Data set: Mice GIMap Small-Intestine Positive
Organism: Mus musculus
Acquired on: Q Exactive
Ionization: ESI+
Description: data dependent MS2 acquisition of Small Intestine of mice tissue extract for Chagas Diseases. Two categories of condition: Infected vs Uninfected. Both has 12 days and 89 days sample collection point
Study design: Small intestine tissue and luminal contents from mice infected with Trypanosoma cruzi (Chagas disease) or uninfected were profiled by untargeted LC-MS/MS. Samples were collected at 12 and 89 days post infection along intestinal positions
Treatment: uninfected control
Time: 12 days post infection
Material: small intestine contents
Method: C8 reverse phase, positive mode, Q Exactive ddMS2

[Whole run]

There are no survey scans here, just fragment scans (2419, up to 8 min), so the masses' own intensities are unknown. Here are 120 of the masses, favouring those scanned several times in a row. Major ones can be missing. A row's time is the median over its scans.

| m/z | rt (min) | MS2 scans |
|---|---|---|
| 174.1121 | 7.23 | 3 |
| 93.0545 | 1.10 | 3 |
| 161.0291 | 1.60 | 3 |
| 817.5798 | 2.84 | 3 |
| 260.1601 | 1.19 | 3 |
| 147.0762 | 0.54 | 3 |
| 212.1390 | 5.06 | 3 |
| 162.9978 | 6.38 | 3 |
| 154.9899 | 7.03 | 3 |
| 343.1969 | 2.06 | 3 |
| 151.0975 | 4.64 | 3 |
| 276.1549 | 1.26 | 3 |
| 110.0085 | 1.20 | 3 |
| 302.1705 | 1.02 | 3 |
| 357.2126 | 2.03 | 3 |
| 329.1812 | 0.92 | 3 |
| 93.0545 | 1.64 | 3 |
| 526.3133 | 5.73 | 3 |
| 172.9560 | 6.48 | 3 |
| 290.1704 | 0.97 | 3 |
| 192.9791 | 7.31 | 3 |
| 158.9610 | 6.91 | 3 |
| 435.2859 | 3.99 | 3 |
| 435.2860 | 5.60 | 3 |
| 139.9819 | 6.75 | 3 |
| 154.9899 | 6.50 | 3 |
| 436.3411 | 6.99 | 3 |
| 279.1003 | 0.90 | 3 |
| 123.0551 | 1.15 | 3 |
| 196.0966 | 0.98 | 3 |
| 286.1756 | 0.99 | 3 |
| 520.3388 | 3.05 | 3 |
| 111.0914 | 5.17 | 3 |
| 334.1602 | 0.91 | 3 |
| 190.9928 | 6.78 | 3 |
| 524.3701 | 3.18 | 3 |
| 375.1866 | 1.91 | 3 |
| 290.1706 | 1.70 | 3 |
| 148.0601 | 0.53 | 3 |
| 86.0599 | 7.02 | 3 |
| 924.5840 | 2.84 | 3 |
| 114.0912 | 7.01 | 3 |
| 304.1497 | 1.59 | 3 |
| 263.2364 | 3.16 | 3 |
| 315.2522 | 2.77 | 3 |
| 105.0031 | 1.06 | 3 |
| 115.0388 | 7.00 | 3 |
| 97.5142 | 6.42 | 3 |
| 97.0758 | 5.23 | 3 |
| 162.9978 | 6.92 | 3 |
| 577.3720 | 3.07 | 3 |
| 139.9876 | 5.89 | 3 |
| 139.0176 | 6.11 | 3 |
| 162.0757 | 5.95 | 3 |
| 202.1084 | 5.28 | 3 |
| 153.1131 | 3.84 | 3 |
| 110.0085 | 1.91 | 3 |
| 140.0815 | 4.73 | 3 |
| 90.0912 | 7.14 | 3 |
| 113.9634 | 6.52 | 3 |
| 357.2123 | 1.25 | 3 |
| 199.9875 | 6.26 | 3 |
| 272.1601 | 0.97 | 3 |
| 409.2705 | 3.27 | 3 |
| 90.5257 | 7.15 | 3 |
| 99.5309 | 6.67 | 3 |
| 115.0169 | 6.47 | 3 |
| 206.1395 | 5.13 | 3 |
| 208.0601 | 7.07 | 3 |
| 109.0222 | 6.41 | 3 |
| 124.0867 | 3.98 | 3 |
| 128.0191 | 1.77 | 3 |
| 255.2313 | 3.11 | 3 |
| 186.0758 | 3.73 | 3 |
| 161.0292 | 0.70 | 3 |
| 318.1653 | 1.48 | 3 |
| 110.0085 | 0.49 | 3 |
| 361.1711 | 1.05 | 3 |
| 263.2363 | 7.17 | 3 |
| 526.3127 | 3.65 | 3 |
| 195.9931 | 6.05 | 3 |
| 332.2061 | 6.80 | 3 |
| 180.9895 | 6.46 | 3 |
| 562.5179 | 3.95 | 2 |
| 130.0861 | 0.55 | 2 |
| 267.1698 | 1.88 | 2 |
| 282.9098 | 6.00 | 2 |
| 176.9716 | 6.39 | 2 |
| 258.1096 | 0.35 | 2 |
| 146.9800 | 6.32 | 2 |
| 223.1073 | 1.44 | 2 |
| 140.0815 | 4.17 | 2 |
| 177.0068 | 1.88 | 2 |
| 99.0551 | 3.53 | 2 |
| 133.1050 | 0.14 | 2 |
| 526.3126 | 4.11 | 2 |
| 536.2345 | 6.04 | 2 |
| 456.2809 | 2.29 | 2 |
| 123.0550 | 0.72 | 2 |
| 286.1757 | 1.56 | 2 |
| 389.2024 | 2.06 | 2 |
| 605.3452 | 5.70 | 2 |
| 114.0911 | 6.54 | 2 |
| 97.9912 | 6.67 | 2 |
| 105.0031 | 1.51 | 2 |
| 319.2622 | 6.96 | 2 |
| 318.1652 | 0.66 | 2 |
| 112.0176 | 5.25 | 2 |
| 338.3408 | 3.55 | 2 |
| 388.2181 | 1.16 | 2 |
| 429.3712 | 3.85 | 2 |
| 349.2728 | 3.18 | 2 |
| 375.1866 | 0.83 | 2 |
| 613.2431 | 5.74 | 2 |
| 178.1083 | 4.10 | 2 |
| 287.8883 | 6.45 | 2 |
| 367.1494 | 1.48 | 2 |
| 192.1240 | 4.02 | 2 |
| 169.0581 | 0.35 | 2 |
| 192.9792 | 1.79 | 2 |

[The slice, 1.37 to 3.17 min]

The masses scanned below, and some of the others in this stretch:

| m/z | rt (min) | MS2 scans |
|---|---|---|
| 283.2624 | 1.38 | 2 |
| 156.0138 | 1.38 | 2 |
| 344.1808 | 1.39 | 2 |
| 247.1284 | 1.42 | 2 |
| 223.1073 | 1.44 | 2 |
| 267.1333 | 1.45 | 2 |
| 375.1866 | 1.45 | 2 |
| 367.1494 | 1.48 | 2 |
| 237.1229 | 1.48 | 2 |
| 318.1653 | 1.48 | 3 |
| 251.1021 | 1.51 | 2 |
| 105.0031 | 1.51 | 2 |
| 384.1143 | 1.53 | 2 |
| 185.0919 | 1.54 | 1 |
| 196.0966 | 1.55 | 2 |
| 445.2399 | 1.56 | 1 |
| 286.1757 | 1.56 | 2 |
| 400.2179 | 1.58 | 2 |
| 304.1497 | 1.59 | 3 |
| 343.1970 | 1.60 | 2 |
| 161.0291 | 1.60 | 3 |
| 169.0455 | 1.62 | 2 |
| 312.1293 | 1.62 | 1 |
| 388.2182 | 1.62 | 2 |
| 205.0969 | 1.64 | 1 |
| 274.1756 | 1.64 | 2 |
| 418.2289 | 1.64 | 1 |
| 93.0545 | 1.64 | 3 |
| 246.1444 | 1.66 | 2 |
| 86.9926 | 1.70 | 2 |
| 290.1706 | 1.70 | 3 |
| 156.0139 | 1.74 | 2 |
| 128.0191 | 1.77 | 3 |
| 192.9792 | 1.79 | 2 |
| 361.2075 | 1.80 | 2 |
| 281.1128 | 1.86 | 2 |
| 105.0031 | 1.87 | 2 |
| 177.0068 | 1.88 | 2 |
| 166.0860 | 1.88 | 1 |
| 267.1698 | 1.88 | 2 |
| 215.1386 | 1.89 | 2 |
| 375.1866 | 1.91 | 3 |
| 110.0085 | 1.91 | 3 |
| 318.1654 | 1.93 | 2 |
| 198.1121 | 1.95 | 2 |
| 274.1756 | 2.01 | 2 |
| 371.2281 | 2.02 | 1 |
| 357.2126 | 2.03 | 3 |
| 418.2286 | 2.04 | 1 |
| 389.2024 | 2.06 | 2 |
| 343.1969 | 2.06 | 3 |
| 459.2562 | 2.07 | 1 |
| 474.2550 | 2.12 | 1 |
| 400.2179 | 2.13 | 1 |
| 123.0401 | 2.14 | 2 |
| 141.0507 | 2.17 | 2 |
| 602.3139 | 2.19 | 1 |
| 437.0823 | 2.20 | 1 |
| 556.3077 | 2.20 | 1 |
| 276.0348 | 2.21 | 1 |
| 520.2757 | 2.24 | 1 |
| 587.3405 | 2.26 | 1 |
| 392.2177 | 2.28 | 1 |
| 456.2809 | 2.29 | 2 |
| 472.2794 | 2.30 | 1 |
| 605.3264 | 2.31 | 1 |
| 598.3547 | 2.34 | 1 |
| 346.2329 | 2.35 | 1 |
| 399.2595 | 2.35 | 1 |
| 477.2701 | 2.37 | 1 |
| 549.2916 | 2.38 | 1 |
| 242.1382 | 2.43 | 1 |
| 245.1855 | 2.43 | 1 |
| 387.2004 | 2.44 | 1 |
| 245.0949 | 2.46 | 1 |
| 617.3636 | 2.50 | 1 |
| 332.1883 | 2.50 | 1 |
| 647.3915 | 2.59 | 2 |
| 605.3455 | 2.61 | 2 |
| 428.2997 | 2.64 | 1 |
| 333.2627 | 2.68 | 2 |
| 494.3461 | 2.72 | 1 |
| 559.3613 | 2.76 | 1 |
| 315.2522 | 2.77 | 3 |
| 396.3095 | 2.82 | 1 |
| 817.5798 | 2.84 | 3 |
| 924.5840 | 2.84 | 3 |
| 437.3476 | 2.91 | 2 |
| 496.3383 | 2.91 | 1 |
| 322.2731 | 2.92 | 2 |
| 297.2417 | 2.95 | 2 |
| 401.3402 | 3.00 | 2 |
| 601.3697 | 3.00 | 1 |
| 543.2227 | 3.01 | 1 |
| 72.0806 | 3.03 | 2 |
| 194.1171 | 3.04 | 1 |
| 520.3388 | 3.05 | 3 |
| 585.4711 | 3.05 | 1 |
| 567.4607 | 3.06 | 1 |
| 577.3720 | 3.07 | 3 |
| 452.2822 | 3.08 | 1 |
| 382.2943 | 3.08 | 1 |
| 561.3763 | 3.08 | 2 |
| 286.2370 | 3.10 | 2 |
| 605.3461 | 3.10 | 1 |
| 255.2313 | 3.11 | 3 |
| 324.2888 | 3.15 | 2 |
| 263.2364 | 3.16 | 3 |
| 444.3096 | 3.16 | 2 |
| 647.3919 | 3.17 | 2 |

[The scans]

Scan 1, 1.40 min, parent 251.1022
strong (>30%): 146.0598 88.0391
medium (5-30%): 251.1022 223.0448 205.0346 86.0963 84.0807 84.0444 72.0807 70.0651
Composition C12H15N2O4+; not identified further. Estimated probability 0.96.
Assigned peaks: m/z 251.1022 C12H15N2O4+ (precursor) | m/z 146.0598 C9H8NO+ (C3H7NO3 lost) | m/z 88.0391 C3H6NO2+ (C9H9NO2 lost) | m/z 84.0807 C5H10N+ (C7H5NO4 lost) | m/z 84.0444 C4H6NO+ (C8H9NO3 lost) | m/z 72.0807 C4H10N+ (C8H5NO4 lost) | m/z 70.0651 C4H8N+ (C8H7NO4 lost)

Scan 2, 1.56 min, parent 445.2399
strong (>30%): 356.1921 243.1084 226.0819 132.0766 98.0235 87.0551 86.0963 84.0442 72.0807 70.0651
Likely formula C18H32N6O7 ([M+H]+, ion C18H33N6O7+). Estimated probability 0.99.
Assigned peaks: m/z 356.1921 C15H26N5O5+ (C3H7NO2 lost) | m/z 243.1084 C9H15N4O4+ | m/z 226.0819 C9H12N3O4+ | m/z 132.0766 C4H10N3O2+ | m/z 98.0235 C4H4NO2+ | m/z 87.0551 C3H7N2O+ | m/z 86.0963 C5H12N+ | m/z 84.0442 C4H6NO+ | m/z 72.0807 C4H10N+ | m/z 70.0651 C4H8N+

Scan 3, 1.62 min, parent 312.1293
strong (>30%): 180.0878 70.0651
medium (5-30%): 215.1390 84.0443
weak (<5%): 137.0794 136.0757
[M+H]+ of C12H17N5O5; a weak lead is N2,N2-Dimethylguanosine, CN(C)c1nc2c(ncn2C2OC(CO)C(O)C2O)c(=O)[nH]1 or something close to it. This scan alone may not settle the call. Estimated probability 0.52.
Assigned peaks: m/z 180.0878 C7H10N5O+ (C5H8O4 lost) | m/z 136.0757 C8H10NO+ (C4H8N4O4 lost) | m/z 84.0443 C4H6NO+ | m/z 70.0651 C4H8N+
Chance of each structure for C12H17N5O5 [M+H]+: N2,N2-Dimethylguanosine, CN(C)c1nc2c(ncn2C2OC(CO)C(O)C2O)c(=O)[nH]1 (0.24) | none of these (0.76)

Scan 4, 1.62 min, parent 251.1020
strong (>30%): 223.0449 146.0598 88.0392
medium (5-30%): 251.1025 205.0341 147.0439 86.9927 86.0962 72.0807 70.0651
Composition C12H15N2O4+; not identified further. Estimated probability 0.96.
Assigned peaks: m/z 251.1025 C12H15N2O4+ (precursor) | m/z 147.0439 C9H7O2+ (C3H8N2O2 lost) | m/z 146.0598 C9H8NO+ (C3H7NO3 lost) | m/z 88.0392 C3H6NO2+ (C9H9NO2 lost) | m/z 72.0807 C4H10N+ (C8H5NO4 lost) | m/z 70.0651 C4H8N+ (C8H7NO4 lost)

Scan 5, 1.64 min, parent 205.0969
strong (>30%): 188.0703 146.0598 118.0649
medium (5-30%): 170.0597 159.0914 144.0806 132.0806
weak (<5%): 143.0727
Putatively Tryptophan (C11H12N2O2, [M+H]+): c1[nH]c2ccccc2c1CC(N)C(=O)O.
Assigned peaks: m/z 188.0703 C11H10NO2+ (NH3 lost) | m/z 170.0597 C11H8NO+ (H2O + NH3 lost) | m/z 159.0914 C10H11N2+ tryptophan immonium | m/z 146.0598 C9H8NO+ (C2H5NO lost) | m/z 144.0806 C10H10N+ (CH3NO2 lost) | m/z 132.0806 C9H10N+ (*Cc1c[nH]c2ccccc12) | m/z 118.0649 C8H8N+ (*c1c[nH]c2ccccc12)

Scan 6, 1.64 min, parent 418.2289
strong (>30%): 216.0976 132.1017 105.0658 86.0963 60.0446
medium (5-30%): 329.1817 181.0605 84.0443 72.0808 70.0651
Likely formula C17H31N5O7 ([M+H]+, ion C17H32N5O7+). Estimated probability 0.99.
Assigned peaks: m/z 329.1817 C14H25N4O5+ (C3H7NO2 lost) | m/z 216.0976 C8H14N3O4+ | m/z 181.0605 C8H9N2O3+ | m/z 132.1017 C6H14NO2+ | m/z 105.0658 C3H9N2O2+ | m/z 86.0963 C5H12N+ | m/z 84.0443 C4H6NO+ | m/z 72.0808 C4H10N+ | m/z 70.0651 C4H8N+ | m/z 60.0446 C2H6NO+
Chance of each structure for C17H31N5O7 [M+H]+: CC(C)CC(NC(=O)C(CCC(N)=O)NC(=O)C(N)CO)C(=O)NC(C)C(=O)O (in silico) (0.15) | none of these (0.85)

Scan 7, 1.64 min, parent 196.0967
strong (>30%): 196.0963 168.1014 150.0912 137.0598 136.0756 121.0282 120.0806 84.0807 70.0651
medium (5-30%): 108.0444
Composition C10H14NO3+; not identified further. Estimated probability 0.99.
Assigned peaks: m/z 196.0963 C10H14NO3+ (precursor) | m/z 168.1014 C9H14NO2+ (CO lost) | m/z 150.0912 C9H12NO+ (CH2O2 lost) | m/z 137.0598 C8H9O2+ (C2H5NO lost) | m/z 136.0756 C8H10NO+ (C2H4O2 lost) | m/z 121.0282 C7H5O2+ (C3H9NO lost) | m/z 120.0806 C8H10N+ (C2H4O3 lost) | m/z 108.0444 C6H6NO+ (C4H8O2 lost) | m/z 84.0807 C5H10N+ (C5H4O3 lost) | m/z 70.0651 C4H8N+ (C6H6O3 lost)

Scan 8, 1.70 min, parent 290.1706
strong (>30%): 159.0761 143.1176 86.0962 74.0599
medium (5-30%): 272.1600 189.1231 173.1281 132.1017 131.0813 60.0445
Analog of Ser-Ile (CCC(C)C(NC(=O)C(N)CO)C(=O)O); mass difference +71.0371, +C3H5NO. (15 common, 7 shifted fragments) That gives C12H23N3O5 ([M+H]+). Treat the relationship as a lead only.
Assigned peaks: m/z 272.1600 C12H22N3O4+ (H2O lost) | m/z 189.1231 C8H17N2O3+ (C4H7NO2 lost) | m/z 173.1281 C8H17N2O2+ (C4H7NO3 lost) | m/z 159.0761 C6H11N2O3+ (C6H13NO2 lost) | m/z 143.1176 C7H15N2O+ (C5H9NO4 lost) | m/z 132.1017 C6H14NO2+ (C6H10N2O3 lost) | m/z 131.0813 C5H11N2O2+ (C7H13NO3 lost) | m/z 86.0962 C5H12N+ | m/z 74.0599 C3H8NO+ | m/z 60.0445 C2H6NO+

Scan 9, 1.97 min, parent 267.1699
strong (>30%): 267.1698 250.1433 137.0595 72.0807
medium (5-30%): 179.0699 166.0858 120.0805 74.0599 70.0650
Composition C14H23N2O3+; not identified further. Estimated probability 1.00. Likely class: Phenols.
Assigned peaks: m/z 267.1698 C14H23N2O3+ (precursor) | m/z 250.1433 C14H20NO3+ (NH3 lost) | m/z 179.0699 C10H11O3+ (C4H12N2 lost) | m/z 166.0858 C9H12NO2+ (C5H11NO lost) | m/z 137.0595 C8H9O2+ (C6H14N2O lost) | m/z 120.0805 C8H10N+ (C6H13NO3 lost) | m/z 74.0599 C3H8NO+ (C11H15NO2 lost) | m/z 72.0807 C4H10N+ (C10H13NO3 lost) | m/z 70.0650 C4H8N+ (C10H15NO3 lost)

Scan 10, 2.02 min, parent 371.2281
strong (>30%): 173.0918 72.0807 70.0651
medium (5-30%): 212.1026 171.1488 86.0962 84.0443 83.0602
Likely formula C17H30N4O5 ([M+H]+, ion C17H31N4O5+). Estimated probability 0.98.
Assigned peaks: m/z 212.1026 C9H14N3O3+ (C8H17NO2 lost) | m/z 173.0918 C7H13N2O3+ (C10H18N2O2 lost) | m/z 171.1488 C9H19N2O+ | m/z 86.0962 C5H12N+ | m/z 84.0443 C4H6NO+ | m/z 83.0602 C4H7N2+ | m/z 72.0807 C4H10N+ | m/z 70.0651 C4H8N+
Chance of each structure for C17H30N4O5 [M+H]+: CC(C)C(N)C(=O)NC(C(=O)N1CCCC1C(=O)NCC(=O)O)C(C)C (in silico) (0.17) | none of these (0.83)

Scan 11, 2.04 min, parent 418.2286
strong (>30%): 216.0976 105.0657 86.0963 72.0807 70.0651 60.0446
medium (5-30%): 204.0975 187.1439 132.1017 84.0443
Likely formula C17H31N5O7 ([M+H]+, ion C17H32N5O7+). Estimated probability 0.96.
Assigned peaks: m/z 216.0976 C8H14N3O4+ | m/z 204.0975 C7H14N3O4+ | m/z 187.1439 C9H19N2O2+ | m/z 132.1017 C6H14NO2+ | m/z 105.0657 C3H9N2O2+ | m/z 86.0963 C5H12N+ | m/z 84.0443 C4H6NO+ | m/z 72.0807 C4H10N+ | m/z 70.0651 C4H8N+ | m/z 60.0446 C2H6NO+
Chance of each structure for C17H31N5O7 [M+H]+: CC(C)CC(NC(=O)C(CCC(N)=O)NC(=O)C(N)CO)C(=O)NC(C)C(=O)O (in silico) (0.15) | none of these (0.85)

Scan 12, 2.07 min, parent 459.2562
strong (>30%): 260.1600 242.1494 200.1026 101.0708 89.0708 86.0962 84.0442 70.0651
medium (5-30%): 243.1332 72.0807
Likely formula C19H34N6O7 ([M+H]+, ion C19H35N6O7+). Estimated probability 0.98. Likely class: Polypeptides.
Assigned peaks: m/z 260.1600 C11H22N3O4+ (C8H13N3O3 lost) | m/z 243.1332 C11H19N2O4+ | m/z 242.1494 C11H20N3O3+ | m/z 200.1026 C8H14N3O3+ | m/z 101.0708 C4H9N2O+ | m/z 89.0708 C3H9N2O+ | m/z 86.0962 C5H12N+ | m/z 84.0442 C4H6NO+ | m/z 72.0807 C4H10N+ | m/z 70.0651 C4H8N+
Chance of each structure for C19H34N6O7 [M+H]+: CC(C)CC(NC(=O)C(CCC(N)=O)NC(=O)C(CCC(N)=O)NC(=O)C(C)N)C(=O)O (in silico) (0.15) | CCC(C)C(NC(=O)C(CCC(N)=O)NC(=O)C(CCC(N)=O)NC(=O)C(C)N)C(=O)O (in silico) (0.05) | none of these (0.80)

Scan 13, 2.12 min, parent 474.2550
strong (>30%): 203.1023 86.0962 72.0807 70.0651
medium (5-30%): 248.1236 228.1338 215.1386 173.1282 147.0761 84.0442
Likely formula C20H35N5O8 ([M+H]+, ion C20H36N5O8+). Estimated probability 0.93.
Assigned peaks: m/z 248.1236 C9H18N3O5+ | m/z 228.1338 C10H18N3O3+ | m/z 215.1386 C10H19N2O3+ | m/z 203.1023 C8H15N2O4+ | m/z 173.1282 C8H17N2O2+ | m/z 147.0761 C5H11N2O3+ | m/z 86.0962 C5H12N+ | m/z 84.0442 C4H6NO+ | m/z 72.0807 C4H10N+ | m/z 70.0651 C4H8N+

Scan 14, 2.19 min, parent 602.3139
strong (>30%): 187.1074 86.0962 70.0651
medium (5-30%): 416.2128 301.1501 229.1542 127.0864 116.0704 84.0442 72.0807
Likely formula C25H43N7O10 ([M+H]+, ion C25H44N7O10+). Estimated probability 0.93.
Assigned peaks: m/z 416.2128 C17H30N5O7+ (C8H14N2O3 lost) | m/z 301.1501 C12H21N4O5+ | m/z 229.1542 C11H21N2O3+ | m/z 187.1074 C8H15N2O3+ | m/z 127.0864 C6H11N2O+ | m/z 116.0704 C5H10NO2+ | m/z 86.0962 C5H12N+ | m/z 84.0442 C4H6NO+ | m/z 72.0807 C4H10N+ | m/z 70.0651 C4H8N+

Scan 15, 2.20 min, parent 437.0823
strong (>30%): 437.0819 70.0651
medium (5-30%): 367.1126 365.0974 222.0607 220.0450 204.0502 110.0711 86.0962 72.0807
Ion C18H17N2O11+; neutral C18H16N2O11, RDBE 12; structure open.
Assigned peaks: m/z 437.0819 C18H17N2O11+ (precursor) | m/z 365.0974 C16H17N2O8+ (C2O3 lost) | m/z 220.0450 C7H10NO7+ | m/z 204.0502 C7H10NO6+ | m/z 72.0807 C4H10N+ | m/z 70.0651 C4H8N+

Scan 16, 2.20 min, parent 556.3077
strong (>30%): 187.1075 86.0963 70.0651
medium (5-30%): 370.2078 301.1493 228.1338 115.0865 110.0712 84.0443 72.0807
Likely formula C24H41N7O8 ([M+H]+, ion C24H42N7O8+). Estimated probability 0.99.
Assigned peaks: m/z 370.2078 C16H28N5O5+ (C8H14N2O3 lost) | m/z 301.1493 C12H21N4O5+ | m/z 228.1338 C10H18N3O3+ | m/z 187.1075 C8H15N2O3+ | m/z 115.0865 C5H11N2O+ | m/z 110.0712 C5H8N3+ | m/z 86.0963 C5H12N+ | m/z 84.0443 C4H6NO+ | m/z 72.0807 C4H10N+ | m/z 70.0651 C4H8N+
Chance of each structure for C24H41N7O8 [M+H]+: CC(C)CC(NC(=O)C(C)NC(=O)C(C)N)C(=O)NC(CC(N)=O)C(=O)N1CCCC1C(=O)NC(C)C(=O)O (in silico) (0.16) | none of these (0.84)

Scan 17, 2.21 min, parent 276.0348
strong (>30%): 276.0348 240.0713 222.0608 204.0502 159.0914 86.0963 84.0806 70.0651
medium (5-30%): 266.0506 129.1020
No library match. No formula scored well. Low-mass fragments fit 70.0651 C4H8N+. Often a marker: 70.0651 (proline immonium); isomers are possible.

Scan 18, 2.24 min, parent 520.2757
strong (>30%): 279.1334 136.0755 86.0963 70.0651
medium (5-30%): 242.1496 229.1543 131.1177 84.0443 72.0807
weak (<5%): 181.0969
Likely formula C25H37N5O7 ([M+H]+, ion C25H38N5O7+). Estimated probability 0.94.
Assigned peaks: m/z 279.1334 C14H19N2O4+ | m/z 242.1496 C11H20N3O3+ | m/z 229.1543 C11H21N2O3+ | m/z 181.0969 C9H13N2O2+ | m/z 136.0755 C8H10NO+ | m/z 131.1177 C6H15N2O+ | m/z 86.0963 C5H12N+ | m/z 84.0443 C4H6NO+ | m/z 72.0807 C4H10N+ | m/z 70.0651 C4H8N+
Chance of each structure for C25H37N5O7 [M+H]+: CC(C)CC(N)C(=O)NC(CCC(N)=O)C(=O)N1CCCC1C(=O)NC(Cc1ccc(O)cc1)C(=O)O (in silico) (0.17) | none of these (0.83)

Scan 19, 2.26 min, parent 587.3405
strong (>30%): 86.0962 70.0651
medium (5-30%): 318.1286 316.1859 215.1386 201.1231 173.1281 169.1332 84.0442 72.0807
Likely formula C26H46N6O9 ([M+H]+, ion C26H47N6O9+). Estimated probability 0.92. Likely class: Polypeptides.
Assigned peaks: m/z 318.1286 C12H20N3O7+ | m/z 316.1859 C14H26N3O5+ | m/z 215.1386 C10H19N2O3+ | m/z 201.1231 C9H17N2O3+ | m/z 173.1281 C8H17N2O2+ | m/z 169.1332 C9H17N2O+ | m/z 86.0962 C5H12N+ | m/z 84.0442 C4H6NO+ | m/z 72.0807 C4H10N+ | m/z 70.0651 C4H8N+

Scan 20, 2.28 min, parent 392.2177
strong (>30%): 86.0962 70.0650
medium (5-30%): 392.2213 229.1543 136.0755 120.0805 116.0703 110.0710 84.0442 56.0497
[M+H]+ of C20H29N3O5; a weak lead is Ile-Tyr-Pro, CCC(C)C(N)C(=O)NC(Cc1ccc(O)cc1)C(=O)N1CCCC1C(=O)O or something close to it. Estimated probability 0.51.
Assigned peaks: m/z 392.2213 C20H30N3O5+ (precursor) | m/z 229.1543 C11H21N2O3+ (C9H9NO2 lost) | m/z 136.0755 C8H10NO+ | m/z 120.0805 C8H10N+ | m/z 116.0703 C5H10NO2+ | m/z 110.0710 C5H8N3+ | m/z 86.0962 C5H12N+ | m/z 84.0442 C4H6NO+ | m/z 70.0650 C4H8N+ | m/z 56.0497 C3H6N+
Chance of each structure for C20H29N3O5 [M+H]+: Ile-Tyr-Pro, CCC(C)C(N)C(=O)NC(Cc1ccc(O)cc1)C(=O)N1CCCC1C(=O)O (0.11) | Leu-Tyr-Pro, CC(C)CC(N)C(=O)NC(Cc1ccc(O)cc1)C(=O)N1CCCC1C(=O)O (0.09) | none of these (0.80)

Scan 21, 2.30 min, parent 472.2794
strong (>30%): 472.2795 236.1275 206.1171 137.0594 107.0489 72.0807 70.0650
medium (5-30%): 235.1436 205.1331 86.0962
Likely formula C26H37N3O5 ([M+H]+, ion C26H38N3O5+). Estimated probability 0.92.
Assigned peaks: m/z 472.2795 C26H38N3O5+ (precursor) | m/z 236.1275 C13H18NO3+ | m/z 235.1436 C13H19N2O2+ | m/z 206.1171 C12H16NO2+ | m/z 205.1331 C12H17N2O+ | m/z 137.0594 C8H9O2+ | m/z 107.0489 C7H7O+ | m/z 86.0962 C5H12N+ | m/z 72.0807 C4H10N+ | m/z 70.0650 C4H8N+
Chance of each structure for C26H37N3O5 [M+H]+: COc1cc(CCC(=O)NCCCN(CCCCN)C(=O)CCc2ccc(O)cc2)ccc1O (in silico) (0.12) | COc1cc(CCC(=O)N(CCCCN)CCCNC(=O)CCc2ccc(O)cc2)ccc1O (in silico) (0.05) | none of these (0.83)

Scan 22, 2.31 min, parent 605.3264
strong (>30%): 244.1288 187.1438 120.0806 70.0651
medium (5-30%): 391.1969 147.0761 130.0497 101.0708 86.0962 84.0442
Likely formula C29H44N6O8 ([M+H]+, ion C29H45N6O8+). Estimated probability 0.92.
Assigned peaks: m/z 391.1969 C19H27N4O5+ | m/z 244.1288 C10H18N3O4+ | m/z 187.1438 C9H19N2O2+ | m/z 147.0761 C5H11N2O3+ | m/z 130.0497 C5H8NO3+ | m/z 120.0806 C8H10N+ | m/z 101.0708 C4H9N2O+ | m/z 86.0962 C5H12N+ | m/z 84.0442 C4H6NO+ | m/z 70.0651 C4H8N+

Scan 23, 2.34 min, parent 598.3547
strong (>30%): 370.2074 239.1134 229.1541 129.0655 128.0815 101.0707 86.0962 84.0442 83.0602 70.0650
Likely formula C27H47N7O8 ([M+H]+, ion C27H48N7O8+). Estimated probability 1.00.
Assigned peaks: m/z 370.2074 C16H28N5O5+ | m/z 239.1134 C10H15N4O3+ | m/z 229.1541 C11H21N2O3+ | m/z 129.0655 C5H9N2O2+ | m/z 128.0815 C5H10N3O+ | m/z 101.0707 C4H9N2O+ | m/z 86.0962 C5H12N+ | m/z 84.0442 C4H6NO+ | m/z 83.0602 C4H7N2+ | m/z 70.0650 C4H8N+
Chance of each structure for C27H47N7O8 [M+H]+: CC(C)CC(NC(=O)C(CCC(N)=O)NC(=O)C(N)CCC(N)=O)C(=O)NC(CC(C)C)C(=O)N1CCCC1C(=O)O (in silico) (0.07) | CCC(C)C(NC(=O)C(CCC(N)=O)NC(=O)C(N)CCC(N)=O)C(=O)NC(CC(C)C)C(=O)N1CCCC1C(=O)O (in silico) (0.07) | none of these (0.86)

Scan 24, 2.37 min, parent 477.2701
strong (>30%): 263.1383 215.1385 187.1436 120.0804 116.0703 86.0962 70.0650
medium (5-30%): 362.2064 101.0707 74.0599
Likely formula C24H36N4O6 ([M+H]+, ion C24H37N4O6+). Estimated probability 1.00.
Assigned peaks: m/z 362.2064 C19H28N3O4+ (C5H9NO2 lost) | m/z 263.1383 C14H19N2O3+ | m/z 215.1385 C10H19N2O3+ | m/z 187.1436 C9H19N2O2+ | m/z 120.0804 C8H10N+ | m/z 116.0703 C5H10NO2+ | m/z 101.0707 C4H9N2O+ | m/z 86.0962 C5H12N+ | m/z 74.0599 C3H8NO+ | m/z 70.0650 C4H8N+
Chance of each structure for C24H36N4O6 [M+H]+: CCC(C)C(NC(=O)C(N)C(C)O)C(=O)NC(Cc1ccccc1)C(=O)N1CCCC1C(=O)O (in silico) (0.19) | CC(C)CC(NC(=O)C(N)C(C)O)C(=O)NC(Cc1ccccc1)C(=O)N1CCCC1C(=O)O (in silico) (0.03) | none of these (0.78)

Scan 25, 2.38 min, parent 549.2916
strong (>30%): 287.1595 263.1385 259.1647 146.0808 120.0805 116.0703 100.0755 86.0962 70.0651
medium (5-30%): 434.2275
Likely formula C27H40N4O8 ([M+H]+, ion C27H41N4O8+). Estimated probability 0.98.
Assigned peaks: m/z 434.2275 C22H32N3O6+ (C5H9NO2 lost) | m/z 287.1595 C13H23N2O5+ | m/z 263.1385 C14H19N2O3+ | m/z 259.1647 C12H23N2O4+ | m/z 146.0808 C6H12NO3+ | m/z 120.0805 C8H10N+ | m/z 116.0703 C5H10NO2+ | m/z 100.0755 C5H10NO+ | m/z 86.0962 C5H12N+ | m/z 70.0651 C4H8N+

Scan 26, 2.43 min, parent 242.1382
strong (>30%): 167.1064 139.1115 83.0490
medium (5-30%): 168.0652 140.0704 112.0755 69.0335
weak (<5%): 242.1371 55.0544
Composition C12H20NO4+; not identified further. Estimated probability 1.00.
Assigned peaks: m/z 242.1371 C12H20NO4+ (precursor) | m/z 168.0652 C8H10NO3+ (C4H10O lost) | m/z 167.1064 C10H15O2+ (C2H5NO2 lost) | m/z 140.0704 C7H10NO2+ (C5H10O2 lost) | m/z 139.1115 C9H15O+ (C3H5NO3 lost) | m/z 112.0755 C6H10NO+ (C6H10O3 lost) | m/z 83.0490 C5H7O+ (C7H13NO3 lost) | m/z 69.0335 C4H5O+ (C8H15NO3 lost) | m/z 55.0544 C4H7+ (C8H13NO4 lost)

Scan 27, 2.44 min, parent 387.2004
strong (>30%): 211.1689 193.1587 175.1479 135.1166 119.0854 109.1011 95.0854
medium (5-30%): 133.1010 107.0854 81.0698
Formula only (level 4): ion C19H31O8+; adduct uncertain.
Assigned peaks: m/z 211.1689 C13H23O2+ (C6H8O6 lost) | m/z 193.1587 C13H21O+ (C6H10O7 lost) | m/z 175.1479 C13H19+ | m/z 135.1166 C10H15+ | m/z 133.1010 C10H13+ | m/z 119.0854 C9H11+ | m/z 109.1011 C8H13+ | m/z 107.0854 C8H11+ | m/z 95.0854 C7H11+ | m/z 81.0698 C6H9+

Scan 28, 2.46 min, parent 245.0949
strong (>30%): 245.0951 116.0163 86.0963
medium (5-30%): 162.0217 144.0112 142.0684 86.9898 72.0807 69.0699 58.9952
Best ion formula, uncertain: C10H17N2O3S+. Estimated probability 0.65.
Assigned peaks: m/z 245.0951 C10H17N2O3S+ (precursor) | m/z 162.0217 C5H8NO3S+ (C5H9N lost) | m/z 144.0112 C5H6NO2S+ (C5H11NO lost) | m/z 142.0684 C7H12NS+ (C3H5NO3 lost) | m/z 116.0163 C4H6NOS+ (C6H11NO2 lost) | m/z 86.9898 C3H3OS+ (C7H14N2O2 lost) | m/z 86.0963 C5H12N+ (C5H5NO3S lost) | m/z 72.0807 C4H10N+ (C6H7NO3S lost) | m/z 69.0699 C5H9+ (C5H8N2O3S lost) | m/z 58.9952 C2H3S+ (C8H14N2O3 lost)
Chance of each structure for C10H18N2O4S [M+H-H2O]+: CCCCC(=O)NC(CS)C(=O)NCC(=O)O (in silico) (0.12) | none of these (0.88)

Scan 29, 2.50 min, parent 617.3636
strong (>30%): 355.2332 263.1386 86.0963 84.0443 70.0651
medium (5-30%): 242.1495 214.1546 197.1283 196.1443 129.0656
Likely formula C31H48N6O7 ([M+H]+, ion C31H49N6O7+). Estimated probability 0.92.
Assigned peaks: m/z 355.2332 C17H31N4O4+ | m/z 263.1386 C14H19N2O3+ | m/z 242.1495 C11H20N3O3+ | m/z 214.1546 C10H20N3O2+ | m/z 197.1283 C10H17N2O2+ | m/z 196.1443 C10H18N3O+ | m/z 129.0656 C5H9N2O2+ | m/z 86.0963 C5H12N+ | m/z 84.0443 C4H6NO+ | m/z 70.0651 C4H8N+

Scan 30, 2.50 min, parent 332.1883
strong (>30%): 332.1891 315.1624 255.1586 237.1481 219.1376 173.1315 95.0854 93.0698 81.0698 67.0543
Composition C16H30NO4S+; not identified further. Estimated probability 0.90.
Assigned peaks: m/z 332.1891 C16H30NO4S+ (precursor) | m/z 315.1624 C16H27O4S+ (NH3 lost) | m/z 255.1586 C14H23O4+ (C2H7NS lost) | m/z 237.1481 C14H21O3+ | m/z 219.1376 C14H19O2+ | m/z 173.1315 C13H17+ | m/z 95.0854 C7H11+ | m/z 93.0698 C7H9+ | m/z 81.0698 C6H9+ | m/z 67.0543 C5H7+

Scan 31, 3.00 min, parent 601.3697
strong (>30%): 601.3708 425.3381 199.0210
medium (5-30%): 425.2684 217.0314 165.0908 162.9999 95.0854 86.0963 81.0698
Likely formula C33H54O8 ([M+Na]+, ion C33H54NaO8+). Estimated probability 0.88.
Assigned peaks: m/z 601.3708 C33H54NaO8+ (precursor) | m/z 425.3381 C27H46NaO2+ (C6H8O6 lost) | m/z 217.0314 C6H10NaO7+ | m/z 199.0210 C6H8NaO6+ | m/z 165.0908 C10H13O2+ | m/z 162.9999 C6H4NaO4+ | m/z 95.0854 C7H11+ | m/z 81.0698 C6H9+
Chance of each structure for C33H54O8 [M+Na]+: CC(C)CC(=O)CC(C)C1CCC2C3CCC4CC(OC5OC(C(=O)O)C(O)C(O)C5O)CCC4(C)C3CCC12C (0.15) | none of these (0.85)

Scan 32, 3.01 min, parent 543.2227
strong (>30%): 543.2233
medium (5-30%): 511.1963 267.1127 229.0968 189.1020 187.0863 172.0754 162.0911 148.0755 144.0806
Likely formula C30H30N4O6 ([M+H]+, ion C30H31N4O6+). Estimated probability 0.70.
Assigned peaks: m/z 543.2233 C30H31N4O6+ (precursor) | m/z 511.1963 C29H27N4O5+ (CH4O lost) | m/z 267.1127 C16H15N2O2+ | m/z 229.0968 C13H13N2O2+ | m/z 189.1020 C11H13N2O+ | m/z 187.0863 C11H11N2O+ | m/z 172.0754 C11H10NO+ | m/z 162.0911 C10H12NO+ | m/z 148.0755 C9H10NO+ | m/z 144.0806 C10H10N+

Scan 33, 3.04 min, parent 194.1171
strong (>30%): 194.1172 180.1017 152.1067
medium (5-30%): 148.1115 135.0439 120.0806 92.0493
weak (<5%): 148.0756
Tentatively fusaric acid methyl ester, CCCCc1ccc(C(=O)OC)nc1 (C11H15NO2, [M+H]+). Estimated probability 0.53. Likely class: Pyridines and derivatives.
Assigned peaks: m/z 194.1172 C11H16NO2+ (precursor) | m/z 180.1017 C10H14NO2+ (CH2 lost) | m/z 152.1067 C9H14NO+ (C2H2O lost) | m/z 148.1115 C10H14N+ (CH2O2 lost) | m/z 148.0756 C9H10NO+ (C2H6O lost) | m/z 135.0439 C8H7O2+ (C3H9N lost) | m/z 120.0806 C8H10N+ (C3H6O2 lost) | m/z 92.0493 C6H6N+ (C5H10O2 lost)
Chance of each structure for C11H15NO2 [M+H]+: fusaric acid methyl ester, CCCCc1ccc(C(=O)OC)nc1 (0.53) | none of these (0.47)

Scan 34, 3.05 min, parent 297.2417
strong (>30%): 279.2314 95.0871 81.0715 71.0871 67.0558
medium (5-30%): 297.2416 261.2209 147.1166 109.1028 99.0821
Composition C18H33O3+; not identified further. This scan alone may not settle the call. Much of the strong signal is not assigned to this ion.

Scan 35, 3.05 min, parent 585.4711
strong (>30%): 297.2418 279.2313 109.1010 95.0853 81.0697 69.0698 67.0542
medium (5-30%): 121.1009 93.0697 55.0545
Best ion formula, uncertain: C34H65O7+.
Assigned peaks: m/z 297.2418 C18H33O3+ | m/z 279.2313 C18H31O2+ | m/z 121.1009 C9H13+ | m/z 109.1010 C8H13+ | m/z 95.0853 C7H11+ | m/z 93.0697 C7H9+ | m/z 81.0697 C6H9+ | m/z 69.0698 C5H9+ | m/z 67.0542 C5H7+ | m/z 55.0545 C4H7+

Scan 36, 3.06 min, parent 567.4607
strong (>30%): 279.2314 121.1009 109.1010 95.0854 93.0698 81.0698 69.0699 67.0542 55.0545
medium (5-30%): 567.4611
Best ion formula, uncertain: C34H63O6+. Estimated probability 0.53.
Assigned peaks: m/z 567.4611 C34H63O6+ (precursor) | m/z 279.2314 C18H31O2+ | m/z 121.1009 C9H13+ | m/z 109.1010 C8H13+ | m/z 95.0854 C7H11+ | m/z 93.0698 C7H9+ | m/z 81.0698 C6H9+ | m/z 69.0699 C5H9+ | m/z 67.0542 C5H7+ | m/z 55.0545 C4H7+

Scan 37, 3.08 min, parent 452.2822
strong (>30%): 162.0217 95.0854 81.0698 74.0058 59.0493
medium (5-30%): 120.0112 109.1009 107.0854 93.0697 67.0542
Tentatively CC(=O)NC(CS(=O)CC=C(C)CCC=C(C)CCC=C(C)CCC=C(C)C)C(=O)O (C25H41NO4S, [M+H]+). Estimated probability 0.51.
Assigned peaks: m/z 162.0217 C5H8NO3S+ | m/z 120.0112 C3H6NO2S+ | m/z 109.1009 C8H13+ | m/z 107.0854 C8H11+ | m/z 95.0854 C7H11+ | m/z 93.0697 C7H9+ | m/z 81.0698 C6H9+ | m/z 74.0058 C2H4NS+ | m/z 67.0542 C5H7+ | m/z 59.0493 C3H7O+
Chance of each structure for C25H41NO4S [M+H]+: CC(=O)NC(CS(=O)CC=C(C)CCC=C(C)CCC=C(C)CCC=C(C)C)C(=O)O (0.51) | none of these (0.49)

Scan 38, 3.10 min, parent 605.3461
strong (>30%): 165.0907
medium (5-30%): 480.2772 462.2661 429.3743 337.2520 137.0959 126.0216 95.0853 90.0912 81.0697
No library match. No formula scored well. Low-mass fragments fit 137.0959 C9H13O+, 95.0853 C7H11+, 90.0912 C4H12NO+, 81.0697 C6H9+.

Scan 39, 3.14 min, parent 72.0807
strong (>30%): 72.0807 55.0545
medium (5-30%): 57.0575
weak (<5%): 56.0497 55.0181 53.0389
Composition C4H10N+; not identified further. Estimated probability 1.00.
Assigned peaks: m/z 72.0807 C4H10N+ (precursor) | m/z 56.0497 C3H6N+ (CH4 lost) | m/z 55.0545 C4H7+ (NH3 lost)

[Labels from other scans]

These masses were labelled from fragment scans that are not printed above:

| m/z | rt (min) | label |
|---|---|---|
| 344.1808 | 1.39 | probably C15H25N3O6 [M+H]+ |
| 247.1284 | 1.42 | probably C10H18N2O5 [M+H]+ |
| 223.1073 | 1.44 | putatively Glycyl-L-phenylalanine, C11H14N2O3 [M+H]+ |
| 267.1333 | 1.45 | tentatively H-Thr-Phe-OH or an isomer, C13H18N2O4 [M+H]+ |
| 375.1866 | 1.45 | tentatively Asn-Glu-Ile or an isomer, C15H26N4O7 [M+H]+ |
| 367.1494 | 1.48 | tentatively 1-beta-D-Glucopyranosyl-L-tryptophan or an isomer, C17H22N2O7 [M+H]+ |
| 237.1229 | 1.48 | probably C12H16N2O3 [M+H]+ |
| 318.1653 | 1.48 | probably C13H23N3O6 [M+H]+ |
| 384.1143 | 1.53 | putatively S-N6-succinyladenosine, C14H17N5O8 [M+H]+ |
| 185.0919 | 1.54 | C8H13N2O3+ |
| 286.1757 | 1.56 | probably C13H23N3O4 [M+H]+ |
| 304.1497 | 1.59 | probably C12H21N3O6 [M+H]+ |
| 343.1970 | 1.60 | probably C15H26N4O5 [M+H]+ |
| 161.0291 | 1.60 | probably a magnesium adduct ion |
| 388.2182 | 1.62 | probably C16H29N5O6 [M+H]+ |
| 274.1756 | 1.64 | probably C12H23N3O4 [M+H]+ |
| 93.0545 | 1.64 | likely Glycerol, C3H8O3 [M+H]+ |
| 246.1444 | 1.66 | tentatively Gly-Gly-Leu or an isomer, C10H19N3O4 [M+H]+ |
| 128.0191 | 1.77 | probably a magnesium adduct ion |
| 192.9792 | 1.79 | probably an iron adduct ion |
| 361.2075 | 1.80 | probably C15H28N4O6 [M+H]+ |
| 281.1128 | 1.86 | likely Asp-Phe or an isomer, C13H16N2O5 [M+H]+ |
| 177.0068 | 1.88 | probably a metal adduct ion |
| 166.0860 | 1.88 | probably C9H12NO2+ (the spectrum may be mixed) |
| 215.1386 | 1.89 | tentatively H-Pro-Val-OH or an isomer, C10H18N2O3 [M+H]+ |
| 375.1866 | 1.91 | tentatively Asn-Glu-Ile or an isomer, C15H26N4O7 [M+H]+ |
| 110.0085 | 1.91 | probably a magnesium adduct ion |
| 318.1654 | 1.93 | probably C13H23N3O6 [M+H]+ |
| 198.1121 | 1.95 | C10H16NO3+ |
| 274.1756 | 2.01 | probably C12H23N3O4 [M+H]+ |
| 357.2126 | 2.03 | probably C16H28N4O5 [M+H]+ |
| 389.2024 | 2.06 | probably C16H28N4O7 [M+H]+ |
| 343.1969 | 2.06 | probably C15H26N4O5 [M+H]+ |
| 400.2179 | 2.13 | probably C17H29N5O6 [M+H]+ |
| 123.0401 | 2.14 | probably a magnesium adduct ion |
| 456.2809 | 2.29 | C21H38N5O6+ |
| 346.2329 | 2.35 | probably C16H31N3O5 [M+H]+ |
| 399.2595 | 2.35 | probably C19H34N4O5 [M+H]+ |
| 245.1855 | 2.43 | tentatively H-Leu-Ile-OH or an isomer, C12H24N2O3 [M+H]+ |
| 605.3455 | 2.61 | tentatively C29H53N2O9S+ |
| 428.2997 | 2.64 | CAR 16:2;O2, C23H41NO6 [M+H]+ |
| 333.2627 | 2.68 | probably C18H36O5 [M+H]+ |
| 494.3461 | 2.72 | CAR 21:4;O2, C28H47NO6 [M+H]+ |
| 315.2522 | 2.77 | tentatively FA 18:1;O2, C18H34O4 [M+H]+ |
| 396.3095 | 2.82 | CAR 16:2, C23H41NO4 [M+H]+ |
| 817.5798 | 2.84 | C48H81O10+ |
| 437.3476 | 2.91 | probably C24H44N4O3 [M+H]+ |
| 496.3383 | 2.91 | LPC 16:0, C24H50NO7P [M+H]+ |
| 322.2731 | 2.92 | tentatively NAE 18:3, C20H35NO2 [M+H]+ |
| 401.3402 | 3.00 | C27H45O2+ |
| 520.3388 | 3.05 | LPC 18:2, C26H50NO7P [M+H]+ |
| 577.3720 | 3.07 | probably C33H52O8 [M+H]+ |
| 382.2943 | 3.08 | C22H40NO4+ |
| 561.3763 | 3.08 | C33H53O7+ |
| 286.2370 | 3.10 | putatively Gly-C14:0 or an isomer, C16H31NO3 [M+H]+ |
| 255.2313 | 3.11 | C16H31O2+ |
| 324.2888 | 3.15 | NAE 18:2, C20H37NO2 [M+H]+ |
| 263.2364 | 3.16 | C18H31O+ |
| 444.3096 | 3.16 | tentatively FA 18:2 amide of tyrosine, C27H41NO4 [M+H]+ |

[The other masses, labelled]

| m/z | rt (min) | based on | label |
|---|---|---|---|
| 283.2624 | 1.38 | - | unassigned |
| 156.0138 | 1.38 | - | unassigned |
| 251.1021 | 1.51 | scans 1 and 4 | C12H15N2O4+ |
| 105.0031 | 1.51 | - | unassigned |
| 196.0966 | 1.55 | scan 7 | C10H14NO3+ |
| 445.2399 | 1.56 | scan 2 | probably C18H32N6O7 [M+H]+ |
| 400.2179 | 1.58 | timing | probably [M+H-H2O]+ of the molecule that gives 418.2289 (C17H31N5O7) |
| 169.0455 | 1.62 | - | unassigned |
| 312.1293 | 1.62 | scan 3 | tentatively N2,N2-Dimethylguanosine or an isomer, C12H17N5O5 [M+H]+ |
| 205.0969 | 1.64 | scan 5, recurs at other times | putatively Tryptophan, C11H12N2O2 [M+H]+ (perhaps background, or a peak's tail) |
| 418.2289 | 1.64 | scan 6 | probably C17H31N5O7 [M+H]+ |
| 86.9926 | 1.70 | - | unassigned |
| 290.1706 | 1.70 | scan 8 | probably C12H23N3O5 [M+H]+ |
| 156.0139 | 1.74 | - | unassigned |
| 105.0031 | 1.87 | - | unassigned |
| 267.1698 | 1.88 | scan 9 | C14H23N2O3+ |
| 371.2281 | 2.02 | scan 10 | probably C17H30N4O5 [M+H]+ |
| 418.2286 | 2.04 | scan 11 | probably C17H31N5O7 [M+H]+ |
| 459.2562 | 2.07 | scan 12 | probably C19H34N6O7 [M+H]+ |
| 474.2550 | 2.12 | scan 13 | probably C20H35N5O8 [M+H]+ |
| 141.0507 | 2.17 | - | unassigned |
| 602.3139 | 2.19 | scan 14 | probably C25H43N7O10 [M+H]+ |
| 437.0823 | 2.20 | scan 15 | C18H17N2O11+ |
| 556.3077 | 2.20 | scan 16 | probably C24H41N7O8 [M+H]+ |
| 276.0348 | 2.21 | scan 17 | unassigned |
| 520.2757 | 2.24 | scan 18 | probably C25H37N5O7 [M+H]+ |
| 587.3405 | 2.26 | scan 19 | probably C26H46N6O9 [M+H]+ |
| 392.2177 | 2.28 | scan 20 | tentatively Ile-Tyr-Pro or an isomer, C20H29N3O5 [M+H]+ |
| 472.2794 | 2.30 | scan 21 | probably C26H37N3O5 [M+H]+ |
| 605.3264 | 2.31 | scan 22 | probably C29H44N6O8 [M+H]+ |
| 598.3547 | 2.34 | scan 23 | probably C27H47N7O8 [M+H]+ |
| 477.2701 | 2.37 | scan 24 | probably C24H36N4O6 [M+H]+ |
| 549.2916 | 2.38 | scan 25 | probably C27H40N4O8 [M+H]+ |
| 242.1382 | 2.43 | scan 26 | C12H20NO4+ |
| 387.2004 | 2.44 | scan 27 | C19H31O8+ |
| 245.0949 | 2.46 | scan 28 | tentatively C10H17N2O3S+ |
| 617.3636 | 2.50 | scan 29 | probably C31H48N6O7 [M+H]+ |
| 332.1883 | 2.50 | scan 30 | C16H30NO4S+ |
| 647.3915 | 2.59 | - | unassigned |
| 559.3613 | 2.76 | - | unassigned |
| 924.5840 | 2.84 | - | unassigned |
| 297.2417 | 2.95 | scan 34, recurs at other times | probably C18H33O3+ (the spectrum may be mixed) (perhaps background, or a peak's tail) |
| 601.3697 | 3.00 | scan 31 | probably C33H54O8 [M+Na]+ |
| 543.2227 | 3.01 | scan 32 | probably C30H30N4O6 [M+H]+ |
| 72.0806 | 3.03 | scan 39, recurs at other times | C4H10N+ (perhaps background, or a peak's tail) |
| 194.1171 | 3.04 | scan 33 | tentatively fusaric acid methyl ester, C11H15NO2 [M+H]+ |
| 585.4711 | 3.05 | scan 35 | tentatively C34H65O7+ |
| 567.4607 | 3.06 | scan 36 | tentatively C34H63O6+ |
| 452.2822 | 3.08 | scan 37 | tentatively CC(=O)NC(CS(=O)CC=C(C)CCC=C(C)CCC=C(C)CCC=C(C)C)C(=O)O, C25H41NO4S [M+H]+ |
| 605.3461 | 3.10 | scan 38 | unassigned |
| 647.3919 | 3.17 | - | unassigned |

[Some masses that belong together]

- At 1.64 min, 2 masses probably come from one molecule, C17H31N5O7: 418.2289 [M+H]+ and 400.2179 [M+H-H2O]+.